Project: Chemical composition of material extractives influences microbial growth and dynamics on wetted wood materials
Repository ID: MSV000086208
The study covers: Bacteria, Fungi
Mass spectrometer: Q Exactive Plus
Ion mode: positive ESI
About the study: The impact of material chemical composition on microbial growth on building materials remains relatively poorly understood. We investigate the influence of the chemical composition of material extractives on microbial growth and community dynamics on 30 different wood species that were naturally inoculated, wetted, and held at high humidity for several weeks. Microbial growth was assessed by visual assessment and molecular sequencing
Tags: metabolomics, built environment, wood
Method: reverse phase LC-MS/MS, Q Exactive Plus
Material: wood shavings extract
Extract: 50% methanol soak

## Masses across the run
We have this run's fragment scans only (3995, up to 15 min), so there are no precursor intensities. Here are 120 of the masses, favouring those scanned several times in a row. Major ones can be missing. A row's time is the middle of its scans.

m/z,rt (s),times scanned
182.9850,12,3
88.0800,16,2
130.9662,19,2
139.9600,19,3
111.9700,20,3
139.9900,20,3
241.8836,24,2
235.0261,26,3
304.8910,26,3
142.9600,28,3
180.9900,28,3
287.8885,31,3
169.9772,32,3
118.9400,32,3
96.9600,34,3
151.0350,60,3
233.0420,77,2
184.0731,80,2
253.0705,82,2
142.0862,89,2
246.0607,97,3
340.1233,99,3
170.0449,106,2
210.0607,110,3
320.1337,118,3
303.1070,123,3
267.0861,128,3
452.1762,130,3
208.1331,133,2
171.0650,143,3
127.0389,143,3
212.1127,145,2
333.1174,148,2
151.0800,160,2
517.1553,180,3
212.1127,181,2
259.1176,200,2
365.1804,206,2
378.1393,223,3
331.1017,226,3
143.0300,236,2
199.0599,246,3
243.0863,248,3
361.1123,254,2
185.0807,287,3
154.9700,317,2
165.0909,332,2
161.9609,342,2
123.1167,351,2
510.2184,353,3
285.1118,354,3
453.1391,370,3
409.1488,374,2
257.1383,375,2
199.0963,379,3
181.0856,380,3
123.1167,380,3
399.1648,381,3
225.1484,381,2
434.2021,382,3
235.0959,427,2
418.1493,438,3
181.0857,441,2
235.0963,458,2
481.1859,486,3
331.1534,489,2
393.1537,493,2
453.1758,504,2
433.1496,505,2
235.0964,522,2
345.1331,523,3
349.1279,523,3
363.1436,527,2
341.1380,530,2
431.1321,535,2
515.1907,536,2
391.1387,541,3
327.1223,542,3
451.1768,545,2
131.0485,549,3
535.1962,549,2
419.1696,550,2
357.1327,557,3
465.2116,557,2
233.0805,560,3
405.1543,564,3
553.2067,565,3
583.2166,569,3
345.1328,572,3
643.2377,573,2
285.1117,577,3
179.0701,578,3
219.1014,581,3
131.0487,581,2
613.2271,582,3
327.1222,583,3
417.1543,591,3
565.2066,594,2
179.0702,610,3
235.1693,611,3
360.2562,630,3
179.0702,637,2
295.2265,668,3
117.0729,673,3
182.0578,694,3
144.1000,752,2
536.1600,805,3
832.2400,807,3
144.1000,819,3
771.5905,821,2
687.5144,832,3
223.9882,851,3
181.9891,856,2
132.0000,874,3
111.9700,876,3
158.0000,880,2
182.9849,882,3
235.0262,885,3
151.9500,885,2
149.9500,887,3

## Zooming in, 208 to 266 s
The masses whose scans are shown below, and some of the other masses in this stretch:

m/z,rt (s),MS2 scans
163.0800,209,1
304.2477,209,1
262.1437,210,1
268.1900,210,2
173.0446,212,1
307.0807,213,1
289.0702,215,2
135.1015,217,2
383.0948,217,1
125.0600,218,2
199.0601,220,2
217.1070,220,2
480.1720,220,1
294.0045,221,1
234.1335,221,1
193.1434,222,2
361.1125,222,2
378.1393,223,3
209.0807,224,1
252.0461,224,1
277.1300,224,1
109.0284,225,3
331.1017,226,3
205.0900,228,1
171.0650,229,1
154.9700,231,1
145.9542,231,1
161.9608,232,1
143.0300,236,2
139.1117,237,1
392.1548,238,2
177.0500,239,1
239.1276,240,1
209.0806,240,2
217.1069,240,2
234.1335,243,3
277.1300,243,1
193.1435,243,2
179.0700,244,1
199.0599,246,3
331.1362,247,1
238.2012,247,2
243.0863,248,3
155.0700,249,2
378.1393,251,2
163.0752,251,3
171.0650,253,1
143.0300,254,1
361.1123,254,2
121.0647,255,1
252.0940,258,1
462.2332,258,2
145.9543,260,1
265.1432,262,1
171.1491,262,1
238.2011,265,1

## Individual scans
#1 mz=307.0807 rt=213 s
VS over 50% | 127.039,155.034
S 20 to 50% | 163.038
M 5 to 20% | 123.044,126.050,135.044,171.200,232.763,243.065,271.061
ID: Ion formula C15H15O7+; adduct and structure open. (p = 1.00).
Assigned peaks:
- 123.044 = C7H7O2+
- 127.039 = C6H7O3+
- 135.044 = C8H7O2+
- 155.034 = C7H7O4+
- 163.038 = C9H7O3+
- 243.065 = C14H11O4+ loss of CH2O2 + H2O
- 271.061 = C15H11O5+ loss of 2 H2O

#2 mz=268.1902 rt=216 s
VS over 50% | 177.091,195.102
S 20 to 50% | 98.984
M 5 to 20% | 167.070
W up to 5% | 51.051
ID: Ion formula C15H26NO3+; adduct and structure open. (p = 0.99).
Assigned peaks:
- 167.070 = C9H11O3+
- 195.102 = C11H15O3+ loss of C4H11N

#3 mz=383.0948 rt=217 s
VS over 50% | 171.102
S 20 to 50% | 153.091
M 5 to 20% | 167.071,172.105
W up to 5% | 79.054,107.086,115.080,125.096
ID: Likely Glucosyringic acid, COc1cc(C(=O)O)cc(OC)c1OC1OC(CO)C(O)C(O)C1O or a close isomer (C15H20O10, [M+Na]+). (p = 0.87). Class: Tannins. This ion alone may not settle the call.
Assigned peaks:
- 107.086 = C8H11+
- 153.091 = C9H13O2+
- 171.102 = C9H15O3+

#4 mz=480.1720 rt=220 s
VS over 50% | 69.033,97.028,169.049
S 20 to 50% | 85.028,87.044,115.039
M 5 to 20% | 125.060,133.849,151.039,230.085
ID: Ion C19H30NO13+, likely [M+NH4]+ of C19H26O13; structure open. (p = 0.98). Class: Tannins.
Assigned peaks:
- 69.033 = C4H5O+
- 85.028 = C4H5O2+
- 87.044 = C4H7O2+
- 97.028 = C5H5O2+
- 115.039 = C5H7O3+
- 125.060 = C7H9O2+
- 151.039 = C8H7O3+
- 169.049 = C8H9O4+
Chance of each structure for C19H26O13 [M+NH4]+:
- 5% COc1cc(C(=O)OC2OC(CO)C(O)C(O)C2OC2OCC(O)(CO)C2O)ccc1O
- 4% COc1cc(C(=O)O)ccc1OC1OC(COC2OCC(O)(CO)C2O)C(O)C(O)C1O (in silico)
- 3% COc1cc(C(=O)O)ccc1OC1OC(CO)C(O)C(O)C1OC1OCC(O)(CO)C1O (in silico)
- 88% none of these

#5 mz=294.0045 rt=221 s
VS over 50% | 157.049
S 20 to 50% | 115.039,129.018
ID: Tentative formulas, best first: C10H9NNaO6S+, score 0.43.

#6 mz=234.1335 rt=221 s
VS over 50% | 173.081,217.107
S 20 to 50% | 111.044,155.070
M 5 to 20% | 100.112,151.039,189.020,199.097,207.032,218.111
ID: Ion formula C10H20NO5+; adduct and structure open. (p = 1.00).
Assigned peaks:
- 111.044 = C6H7O2+
- 155.070 = C8H11O3+
- 173.081 = C8H13O4+ loss of C2H7NO
- 199.097 = C10H15O4+ loss of H2O + NH3
- 217.107 = C10H17O5+ loss of NH3

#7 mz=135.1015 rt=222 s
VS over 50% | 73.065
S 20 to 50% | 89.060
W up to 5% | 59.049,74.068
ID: Ion formula C6H15O3+; adduct and structure open. (p = 1.00). Class: Organooxygen compounds.
Assigned peaks:
- 73.065 = C4H9O+ loss of C2H6O2
- 89.060 = C4H9O2+ loss of C2H6O

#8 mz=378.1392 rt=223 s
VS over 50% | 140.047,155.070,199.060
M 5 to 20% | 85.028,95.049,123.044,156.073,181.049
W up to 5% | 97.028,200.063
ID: [M+NH4]+ of C15H20O10: Glucosyringic acid, COc1cc(C(=O)O)cc(OC)c1OC1OC(CO)C(O)C(O)C1O, or an isomer much like it. (p = 0.94). Class: Tannins.
Assigned peaks:
- 85.028 = C4H5O2+
- 95.049 = C6H7O+
- 97.028 = C5H5O2+
- 123.044 = C7H7O2+
- 140.047 = C7H8O3+•
- 155.070 = C8H11O3+
- 181.049 = C9H9O4+
- 199.060 = C9H11O5+
Chance of each structure for C15H20O10 [M+NH4]+:
- 40% Glucosyringic acid, COc1cc(C(=O)O)cc(OC)c1OC1OC(CO)C(O)C(O)C1O
- 12% Benzoic acid + 1O, 2MeO, O-Hex, COc1cc(C(=O)OC2OC(CO)C(O)C(O)C2O)cc(OC)c1O
- 48% none of these

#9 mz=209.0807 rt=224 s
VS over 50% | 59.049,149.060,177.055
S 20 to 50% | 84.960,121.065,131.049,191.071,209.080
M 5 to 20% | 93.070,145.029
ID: Ion formula C11H13O4+; adduct and structure open. (p = 1.00).
Assigned peaks:
- 59.049 = C3H7O+
- 93.070 = C7H9+
- 121.065 = C8H9O+ loss of C3H4O3
- 131.049 = C9H7O+ loss of C2H6O3
- 145.029 = C9H5O2+
- 149.060 = C9H9O2+ loss of C2H4O2
- 177.055 = C10H9O3+ loss of CH4O
- 191.071 = C11H11O3+ loss of H2O
- 209.080 = precursor
Chance of each structure for C11H12O4 [M+H]+:
- 19% Sinapaldehyde, COc1cc(C=CC=O)cc(OC)c1O
- 6% Methyl ferulate, COC(=O)C=Cc1ccc(O)c(OC)c1
- 75% none of these

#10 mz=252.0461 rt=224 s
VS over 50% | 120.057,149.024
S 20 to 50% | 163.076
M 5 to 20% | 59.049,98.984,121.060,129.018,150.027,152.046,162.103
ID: Low-mass fragments fit 59.049 C3H7O+.

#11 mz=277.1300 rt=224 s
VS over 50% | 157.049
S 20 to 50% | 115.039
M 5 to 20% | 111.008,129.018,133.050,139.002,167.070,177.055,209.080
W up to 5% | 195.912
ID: C12H20O7, seen as [M+H]+; assigned to Triethyl citrate, CCOC(=O)CC(O)(CC(=O)OCC)C(=O)OCC. (p = 0.91). Class: Carboxylic acids and derivatives.
Assigned peaks:
- 111.008 = C5H3O3+
- 115.039 = C5H7O3+
- 129.018 = C5H5O4+
- 133.050 = C5H9O4+
- 157.049 = C7H9O4+
- 167.070 = C9H11O3+
- 177.055 = C10H9O3+
- 209.080 = C11H13O4+
Chance of each structure for C12H20O7 [M+H]+:
- 91% Triethyl citrate, CCOC(=O)CC(O)(CC(=O)OCC)C(=O)OCC
- 9% none of these

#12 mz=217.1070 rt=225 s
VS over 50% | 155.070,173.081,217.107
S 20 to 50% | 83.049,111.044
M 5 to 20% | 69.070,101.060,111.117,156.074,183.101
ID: Ion formula C10H17O5+; adduct and structure open. (p = 0.99).
Assigned peaks:
- 69.070 = C5H9+
- 83.049 = C5H7O+
- 101.060 = C5H9O2+
- 111.044 = C6H7O2+
- 111.117 = C8H15+
- 155.070 = C8H11O3+ loss of C2H6O2
- 173.081 = C8H13O4+ loss of C2H4O
- 217.107 = precursor

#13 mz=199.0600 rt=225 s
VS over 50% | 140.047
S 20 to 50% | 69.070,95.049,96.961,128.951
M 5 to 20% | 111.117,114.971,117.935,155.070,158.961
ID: Ion C9H11O5+, likely [M+H]+ of C9H10O5; structure open. (p = 0.99).
Assigned peaks:
- 69.070 = C5H9+
- 95.049 = C6H7O+
- 140.047 = C7H8O3+•
- 155.070 = C8H11O3+ loss of CO2
Chance of each structure for C9H10O5 [M+H]+:
- 16% Syringic acid, COc1cc(C(=O)O)cc(OC)c1O
- 14% 3-Hydroxy-4,5-dimethoxybenzoic acid, COc1cc(C(=O)O)cc(O)c1OC
- 70% none of these

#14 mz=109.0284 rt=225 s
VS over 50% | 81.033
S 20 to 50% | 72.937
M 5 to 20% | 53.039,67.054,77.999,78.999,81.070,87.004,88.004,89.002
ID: Ion formula C6H5O2+; adduct and structure open. (p = 1.00).
Assigned peaks:
- 53.039 = C4H5+ loss of C2O2
- 81.033 = C5H5O+ loss of CO
Chance of each structure:
- 9% 5-Hydroxymethyl-2-furancarboxaldehyde, O=Cc1ccc(CO)o1 as [M+H-H2O]+
- 4% pyrylium-3-carbaldehyde, O=Cc1ccc[o+]c1 as [M]+
- 4% 1,4-benzoquinone, O=C1C=CC(=O)C=C1 as [M+H]+
- 4% 4-oxohexa-2,5-dienoic acid, C=CC(=O)C=CC(=O)O as [M+H-H2O]+
- 79% none of these

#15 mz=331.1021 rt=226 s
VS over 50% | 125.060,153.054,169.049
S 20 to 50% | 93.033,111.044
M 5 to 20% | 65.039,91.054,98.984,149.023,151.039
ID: Level 4: C14H18O9 | [M+H]+.
Assigned peaks:
- 65.039 = C5H5+
- 91.054 = C7H7+
- 93.033 = C6H5O+
- 111.044 = C6H7O2+
- 125.060 = C7H9O2+
- 149.023 = C8H5O3+
- 151.039 = C8H7O3+
- 153.054 = C8H9O3+
- 169.049 = C8H9O4+

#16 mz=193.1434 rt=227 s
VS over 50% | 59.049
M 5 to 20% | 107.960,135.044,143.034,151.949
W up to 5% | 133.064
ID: Ion C9H21O4+, likely [M+H]+ of C9H20O4; structure open. (p = 0.95). Class: Organooxygen compounds.
Assigned peaks:
- 59.049 = C3H7O+
Chance of each structure for C9H20O4 [M+H]+:
- 26% 2-[2-(2-hydroxypropoxy)propoxy]propan-1-ol, CC(O)COC(C)COC(C)CO
- 3% 3-[3-(3-hydroxypropoxy)propoxy]propan-1-ol, OCCCOCCCOCCCO
- 71% none of these

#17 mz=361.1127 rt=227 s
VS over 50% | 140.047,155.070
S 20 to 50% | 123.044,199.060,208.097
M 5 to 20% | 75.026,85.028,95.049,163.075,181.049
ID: Comes out with scan 3, and together they fit one molecule, C15H20O10, as [M+Na]+ there and [M+H]+ here. That would make the ion C15H21O10+.
Assigned peaks:
- 85.028 = C4H5O2+
- 95.049 = C6H7O+
- 123.044 = C7H7O2+
- 140.047 = C7H8O3+•
- 155.070 = C8H11O3+
- 163.075 = C10H11O2+
- 181.049 = C9H9O4+
- 199.060 = C9H11O5+
Chance of each structure for C15H20O10 [M+H]+:
- 29% Benzoic acid + 1O, 2MeO, O-Hex, COc1cc(C(=O)OC2OC(CO)C(O)C(O)C2O)cc(OC)c1O
- 13% Glucosyringic acid, COc1cc(C(=O)O)cc(OC)c1OC1OC(CO)C(O)C(O)C1O
- 58% none of these

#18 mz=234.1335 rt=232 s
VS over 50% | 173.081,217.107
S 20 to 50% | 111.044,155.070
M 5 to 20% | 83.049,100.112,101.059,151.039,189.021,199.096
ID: Ion formula C10H20NO5+; adduct and structure open. (p = 1.00).
Assigned peaks:
- 83.049 = C5H7O+
- 101.059 = C5H9O2+
- 111.044 = C6H7O2+
- 155.070 = C8H11O3+
- 173.081 = C8H13O4+ loss of C2H7NO
- 199.096 = C10H15O4+ loss of H2O + NH3
- 217.107 = C10H17O5+ loss of NH3

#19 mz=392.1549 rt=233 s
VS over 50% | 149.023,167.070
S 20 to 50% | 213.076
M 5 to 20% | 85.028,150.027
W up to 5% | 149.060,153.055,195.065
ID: Ion C16H26NO10+, likely [M+NH4]+ of C16H22O10; structure open. (p = 0.99). Class: Organooxygen compounds.
Assigned peaks:
- 85.028 = C4H5O2+
- 149.023 = C8H5O3+
- 167.070 = C9H11O3+
- 195.065 = C10H11O4+
- 213.076 = C10H13O5+

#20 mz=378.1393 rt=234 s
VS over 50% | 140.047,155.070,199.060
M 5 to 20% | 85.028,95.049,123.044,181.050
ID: [M+NH4]+ of C15H20O10: Glucosyringic acid, COc1cc(C(=O)O)cc(OC)c1OC1OC(CO)C(O)C(O)C1O, or an isomer much like it. (p = 0.93). Class: Tannins.
Assigned peaks:
- 85.028 = C4H5O2+
- 95.049 = C6H7O+
- 123.044 = C7H7O2+
- 140.047 = C7H8O3+•
- 155.070 = C8H11O3+
- 181.050 = C9H9O4+
- 199.060 = C9H11O5+
Chance of each structure for C15H20O10 [M+NH4]+:
- 40% Glucosyringic acid, COc1cc(C(=O)O)cc(OC)c1OC1OC(CO)C(O)C(O)C1O
- 12% Benzoic acid + 1O, 2MeO, O-Hex, COc1cc(C(=O)OC2OC(CO)C(O)C(O)C2O)cc(OC)c1O
- 48% none of these

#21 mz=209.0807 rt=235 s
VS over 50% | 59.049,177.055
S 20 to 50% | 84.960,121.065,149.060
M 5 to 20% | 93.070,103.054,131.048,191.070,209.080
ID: Ion formula C11H13O4+; adduct and structure open. (p = 1.00).
Assigned peaks:
- 59.049 = C3H7O+
- 93.070 = C7H9+
- 103.054 = C8H7+
- 121.065 = C8H9O+ loss of C3H4O3
- 131.048 = C9H7O+ loss of C2H6O3
- 149.060 = C9H9O2+ loss of C2H4O2
- 177.055 = C10H9O3+ loss of CH4O
- 191.070 = C11H11O3+ loss of H2O
- 209.080 = precursor

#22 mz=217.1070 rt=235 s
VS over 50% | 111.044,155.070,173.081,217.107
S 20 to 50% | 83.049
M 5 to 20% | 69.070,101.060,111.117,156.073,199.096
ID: Ion formula C10H17O5+; adduct and structure open. (p = 0.99).
Assigned peaks:
- 69.070 = C5H9+
- 83.049 = C5H7O+
- 101.060 = C5H9O2+
- 111.044 = C6H7O2+
- 111.117 = C8H15+
- 155.070 = C8H11O3+ loss of C2H6O2
- 173.081 = C8H13O4+ loss of C2H4O
- 199.096 = C10H15O4+ loss of H2O
- 217.107 = precursor

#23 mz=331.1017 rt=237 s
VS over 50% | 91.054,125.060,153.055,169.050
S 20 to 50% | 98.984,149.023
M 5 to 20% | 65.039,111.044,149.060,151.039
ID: Formula C14H18O9 ([M+H]+), rings plus double bonds: 6. No structure assigned.
Assigned peaks:
- 65.039 = C5H5+
- 91.054 = C7H7+
- 111.044 = C6H7O2+
- 125.060 = C7H9O2+
- 149.023 = C8H5O3+
- 149.060 = C9H9O2+
- 151.039 = C8H7O3+
- 153.055 = C8H9O3+
- 169.050 = C8H9O4+

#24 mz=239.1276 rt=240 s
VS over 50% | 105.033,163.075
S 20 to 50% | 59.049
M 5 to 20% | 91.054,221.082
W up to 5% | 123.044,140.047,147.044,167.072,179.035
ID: Ion C13H19O4+, likely [M+H]+ of C13H18O4; structure open. (p = 0.98).
Assigned peaks:
- 59.049 = C3H7O+
- 91.054 = C7H7+
- 105.033 = C7H5O+
- 123.044 = C7H7O2+
- 163.075 = C10H11O2+ loss of C3H8O2
Chance of each structure for C13H18O4 [M+H]+:
- 14% 2-[2-(2-methoxyethoxy)ethoxy]-1-phenylethanone, COCCOCCOCC(=O)c1ccccc1
- 9% 1-(2-hydroxypropoxy)propan-2-yl benzoate, CC(O)COCC(C)OC(=O)c1ccccc1
- 77% none of these

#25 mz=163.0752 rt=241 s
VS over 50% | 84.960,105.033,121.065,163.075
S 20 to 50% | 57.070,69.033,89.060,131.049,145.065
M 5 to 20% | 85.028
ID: Ion formula C10H11O2+; adduct and structure open. May be an in-source fragment. (p = 1.00).
Assigned peaks:
- 69.033 = C4H5O+ loss of C6H6O
- 85.028 = C4H5O2+ loss of C6H6
- 105.033 = C7H5O+ loss of C3H6O
- 121.065 = C8H9O+ loss of C2H2O
- 131.049 = C9H7O+ loss of CH4O
- 145.065 = C10H9O+ loss of H2O
- 163.075 = precursor

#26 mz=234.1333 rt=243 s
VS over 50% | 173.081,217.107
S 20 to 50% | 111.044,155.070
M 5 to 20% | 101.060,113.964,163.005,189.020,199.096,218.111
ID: Ion formula C10H20NO5+; adduct and structure open. (p = 1.00).
Assigned peaks:
- 101.060 = C5H9O2+
- 111.044 = C6H7O2+
- 155.070 = C8H11O3+
- 173.081 = C8H13O4+ loss of C2H7NO
- 199.096 = C10H15O4+ loss of H2O + NH3
- 217.107 = C10H17O5+ loss of NH3

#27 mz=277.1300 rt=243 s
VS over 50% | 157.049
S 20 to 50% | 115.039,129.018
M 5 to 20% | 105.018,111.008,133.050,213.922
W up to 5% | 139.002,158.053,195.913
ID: C12H20O7, seen as [M+H]+; assigned to Triethyl citrate, CCOC(=O)CC(O)(CC(=O)OCC)C(=O)OCC. (p = 0.93). Class: Carboxylic acids and derivatives.
Assigned peaks:
- 105.018 = C3H5O4+
- 111.008 = C5H3O3+
- 115.039 = C5H7O3+
- 129.018 = C5H5O4+
- 133.050 = C5H9O4+
- 157.049 = C7H9O4+
Chance of each structure for C12H20O7 [M+H]+:
- 93% Triethyl citrate, CCOC(=O)CC(O)(CC(=O)OCC)C(=O)OCC
- 7% none of these

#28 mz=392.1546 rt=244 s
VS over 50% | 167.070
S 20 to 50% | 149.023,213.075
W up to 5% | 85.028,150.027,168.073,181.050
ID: Ion C16H26NO10+, likely [M+NH4]+ of C16H22O10; structure open. (p = 0.98). Class: Organooxygen compounds.
Assigned peaks:
- 149.023 = C8H5O3+
- 167.070 = C9H11O3+
- 213.075 = C10H13O5+

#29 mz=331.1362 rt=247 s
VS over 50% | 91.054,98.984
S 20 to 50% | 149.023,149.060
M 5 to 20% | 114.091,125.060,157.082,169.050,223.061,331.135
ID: Tentative formulas, best first: C13H24NaO8+, score 0.42. Low-mass fragments fit 125.060 C7H9O2+, 91.054 C7H7+.

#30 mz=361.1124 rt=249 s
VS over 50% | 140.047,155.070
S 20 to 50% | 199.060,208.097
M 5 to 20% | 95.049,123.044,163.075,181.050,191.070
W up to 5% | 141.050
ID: Ion C15H21O10+, likely [M+H]+ of C15H20O10; structure open. (p = 0.97). Class: Tannins.
Assigned peaks:
- 95.049 = C6H7O+
- 123.044 = C7H7O2+
- 140.047 = C7H8O3+•
- 155.070 = C8H11O3+
- 163.075 = C10H11O2+
- 181.050 = C9H9O4+
- 191.070 = C11H11O3+
- 199.060 = C9H11O5+
Chance of each structure for C15H20O10 [M+H]+:
- 29% Benzoic acid + 1O, 2MeO, O-Hex, COc1cc(C(=O)OC2OC(CO)C(O)C(O)C2O)cc(OC)c1O
- 13% Glucosyringic acid, COc1cc(C(=O)O)cc(OC)c1OC1OC(CO)C(O)C(O)C1O
- 58% none of these

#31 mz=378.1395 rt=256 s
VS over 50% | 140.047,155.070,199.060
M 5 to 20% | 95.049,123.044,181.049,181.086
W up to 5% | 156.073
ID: Comes out with scan 30, and together they fit one molecule, C15H20O10, as [M+H]+ there and [M+NH4]+ here. [M+NH4]+ of C15H20O10: Glucosyringic acid, COc1cc(C(=O)O)cc(OC)c1OC1OC(CO)C(O)C(O)C1O, or an isomer much like it. (p = 0.92). Class: Tannins.
Assigned peaks:
- 95.049 = C6H7O+
- 123.044 = C7H7O2+
- 140.047 = C7H8O3+•
- 155.070 = C8H11O3+
- 181.049 = C9H9O4+
- 181.086 = C10H13O3+
- 199.060 = C9H11O5+
Chance of each structure for C15H20O10 [M+NH4]+:
- 40% Glucosyringic acid, COc1cc(C(=O)O)cc(OC)c1OC1OC(CO)C(O)C(O)C1O
- 12% Benzoic acid + 1O, 2MeO, O-Hex, COc1cc(C(=O)OC2OC(CO)C(O)C(O)C2O)cc(OC)c1O
- 48% none of these

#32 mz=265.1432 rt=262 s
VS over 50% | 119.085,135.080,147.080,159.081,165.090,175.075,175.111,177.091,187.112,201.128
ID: Ion formula C15H21O4+; adduct and structure open. (p = 1.00).
Assigned peaks:
- 119.085 = C9H11+
- 135.080 = C9H11O+
- 147.080 = C10H11O+
- 159.081 = C11H11O+
- 165.090 = C10H13O2+
- 175.075 = C11H11O2+ loss of C4H10O2
- 175.111 = C12H15O+ loss of C3H6O3
- 177.091 = C11H13O2+ loss of C4H8O2
- 187.112 = C13H15O+ loss of C2H6O3
- 201.128 = C14H17O+ loss of CH2O2 + H2O

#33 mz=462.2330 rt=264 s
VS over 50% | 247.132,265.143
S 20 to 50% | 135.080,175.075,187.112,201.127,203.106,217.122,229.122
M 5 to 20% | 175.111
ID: Ion C21H36NO10+, likely [M+NH4]+ of C21H32O10; structure open. (p = 0.98). Class: Prenol lipids.
Assigned peaks:
- 135.080 = C9H11O+
- 175.075 = C11H11O2+
- 175.111 = C12H15O+
- 187.112 = C13H15O+
- 201.127 = C14H17O+
- 203.106 = C13H15O2+
- 217.122 = C14H17O2+
- 229.122 = C15H17O2+
- 247.132 = C15H19O3+
- 265.143 = C15H21O4+
Chance of each structure for C21H32O10 [M+NH4]+:
- 27% dihydrophaseic acid 4-O-glucoside, CC(C=CC1(O)C2(C)COC1(C)CC(OC1OC(CO)C(O)C(O)C1O)C2)=CC(=O)O
- 5% CC1C2(OC3OC(CO)C(O)C(O)C3O)CC34CC(=O)OC3(CC(O)C4C)C1(C)CO2
- 68% none of these

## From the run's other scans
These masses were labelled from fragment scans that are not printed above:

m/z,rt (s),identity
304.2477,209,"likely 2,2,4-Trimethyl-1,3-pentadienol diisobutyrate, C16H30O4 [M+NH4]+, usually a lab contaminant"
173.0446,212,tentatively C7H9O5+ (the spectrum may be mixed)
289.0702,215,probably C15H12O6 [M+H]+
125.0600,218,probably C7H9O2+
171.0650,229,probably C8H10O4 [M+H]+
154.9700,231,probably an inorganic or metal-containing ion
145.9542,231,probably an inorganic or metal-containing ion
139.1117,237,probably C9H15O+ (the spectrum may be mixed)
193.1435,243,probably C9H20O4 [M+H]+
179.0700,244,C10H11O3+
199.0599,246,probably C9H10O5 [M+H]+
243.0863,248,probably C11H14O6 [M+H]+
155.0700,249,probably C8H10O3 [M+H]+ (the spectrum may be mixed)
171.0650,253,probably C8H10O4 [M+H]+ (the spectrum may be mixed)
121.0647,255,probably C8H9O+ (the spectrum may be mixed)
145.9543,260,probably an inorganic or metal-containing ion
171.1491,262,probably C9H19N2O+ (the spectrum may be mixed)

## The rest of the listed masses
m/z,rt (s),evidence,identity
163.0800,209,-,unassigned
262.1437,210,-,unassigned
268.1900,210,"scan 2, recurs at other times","C15H26NO3+ (perhaps background, or a peak's tail)"
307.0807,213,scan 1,C15H15O7+
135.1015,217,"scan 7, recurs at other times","C6H15O3+ (perhaps background, or a peak's tail)"
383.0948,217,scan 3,"likely Glucosyringic acid or an isomer, C15H20O10 [M+Na]+"
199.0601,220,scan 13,probably C9H10O5 [M+H]+
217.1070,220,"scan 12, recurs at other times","C10H17O5+ (perhaps background, or a peak's tail)"
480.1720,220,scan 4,probably C19H26O13 [M+NH4]+
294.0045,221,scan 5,unassigned
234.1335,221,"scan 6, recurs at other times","C10H20NO5+ (perhaps background, or a peak's tail)"
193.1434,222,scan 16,probably C9H20O4 [M+H]+
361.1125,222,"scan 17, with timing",probably [M+H]+ of the molecule that gives 378.1393 (Glucosyringic acid or an isomer)
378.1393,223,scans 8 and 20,"Glucosyringic acid or an isomer, C15H20O10 [M+NH4]+"
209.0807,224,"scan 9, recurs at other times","C11H13O4+ (perhaps background, or a peak's tail)"
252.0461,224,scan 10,unassigned
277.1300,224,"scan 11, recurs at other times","Triethyl citrate, C12H20O7 [M+H]+, usually a lab contaminant (perhaps background, or a peak's tail)"
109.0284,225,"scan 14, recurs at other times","C6H5O2+ (perhaps background, or a peak's tail)"
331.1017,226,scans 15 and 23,probably C14H18O9 [M+H]+
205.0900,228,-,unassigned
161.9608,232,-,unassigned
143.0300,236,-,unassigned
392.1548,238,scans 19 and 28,probably C16H22O10 [M+NH4]+
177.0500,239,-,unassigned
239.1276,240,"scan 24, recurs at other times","probably C13H18O4 [M+H]+ (perhaps background, or a peak's tail)"
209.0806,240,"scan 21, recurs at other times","C11H13O4+ (perhaps background, or a peak's tail)"
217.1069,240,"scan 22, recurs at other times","C10H17O5+ (perhaps background, or a peak's tail)"
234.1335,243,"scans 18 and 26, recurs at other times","C10H20NO5+ (perhaps background, or a peak's tail)"
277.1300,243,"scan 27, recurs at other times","Triethyl citrate, C12H20O7 [M+H]+, usually a lab contaminant (perhaps background, or a peak's tail)"
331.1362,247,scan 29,unassigned
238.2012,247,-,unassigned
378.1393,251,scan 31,"Glucosyringic acid or an isomer, C15H20O10 [M+NH4]+"
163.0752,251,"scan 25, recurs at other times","C10H11O2+ (perhaps background, or a peak's tail)"
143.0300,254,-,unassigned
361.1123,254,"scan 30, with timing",probably [M+H]+ of the molecule that gives 378.1393 (Glucosyringic acid or an isomer)
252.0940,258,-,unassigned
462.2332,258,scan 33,probably C21H32O10 [M+NH4]+
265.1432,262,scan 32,C15H21O4+
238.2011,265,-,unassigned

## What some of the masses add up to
- At 223 s, 2 masses probably come from one molecule, Glucosyringic acid or an isomer (C15H20O10): 378.1393 [M+NH4]+ and 361.1125 [M+H]+.
- At 251 s, 2 masses probably come from one molecule, Glucosyringic acid or an isomer (C15H20O10): 378.1393 [M+NH4]+ and 361.1123 [M+H]+.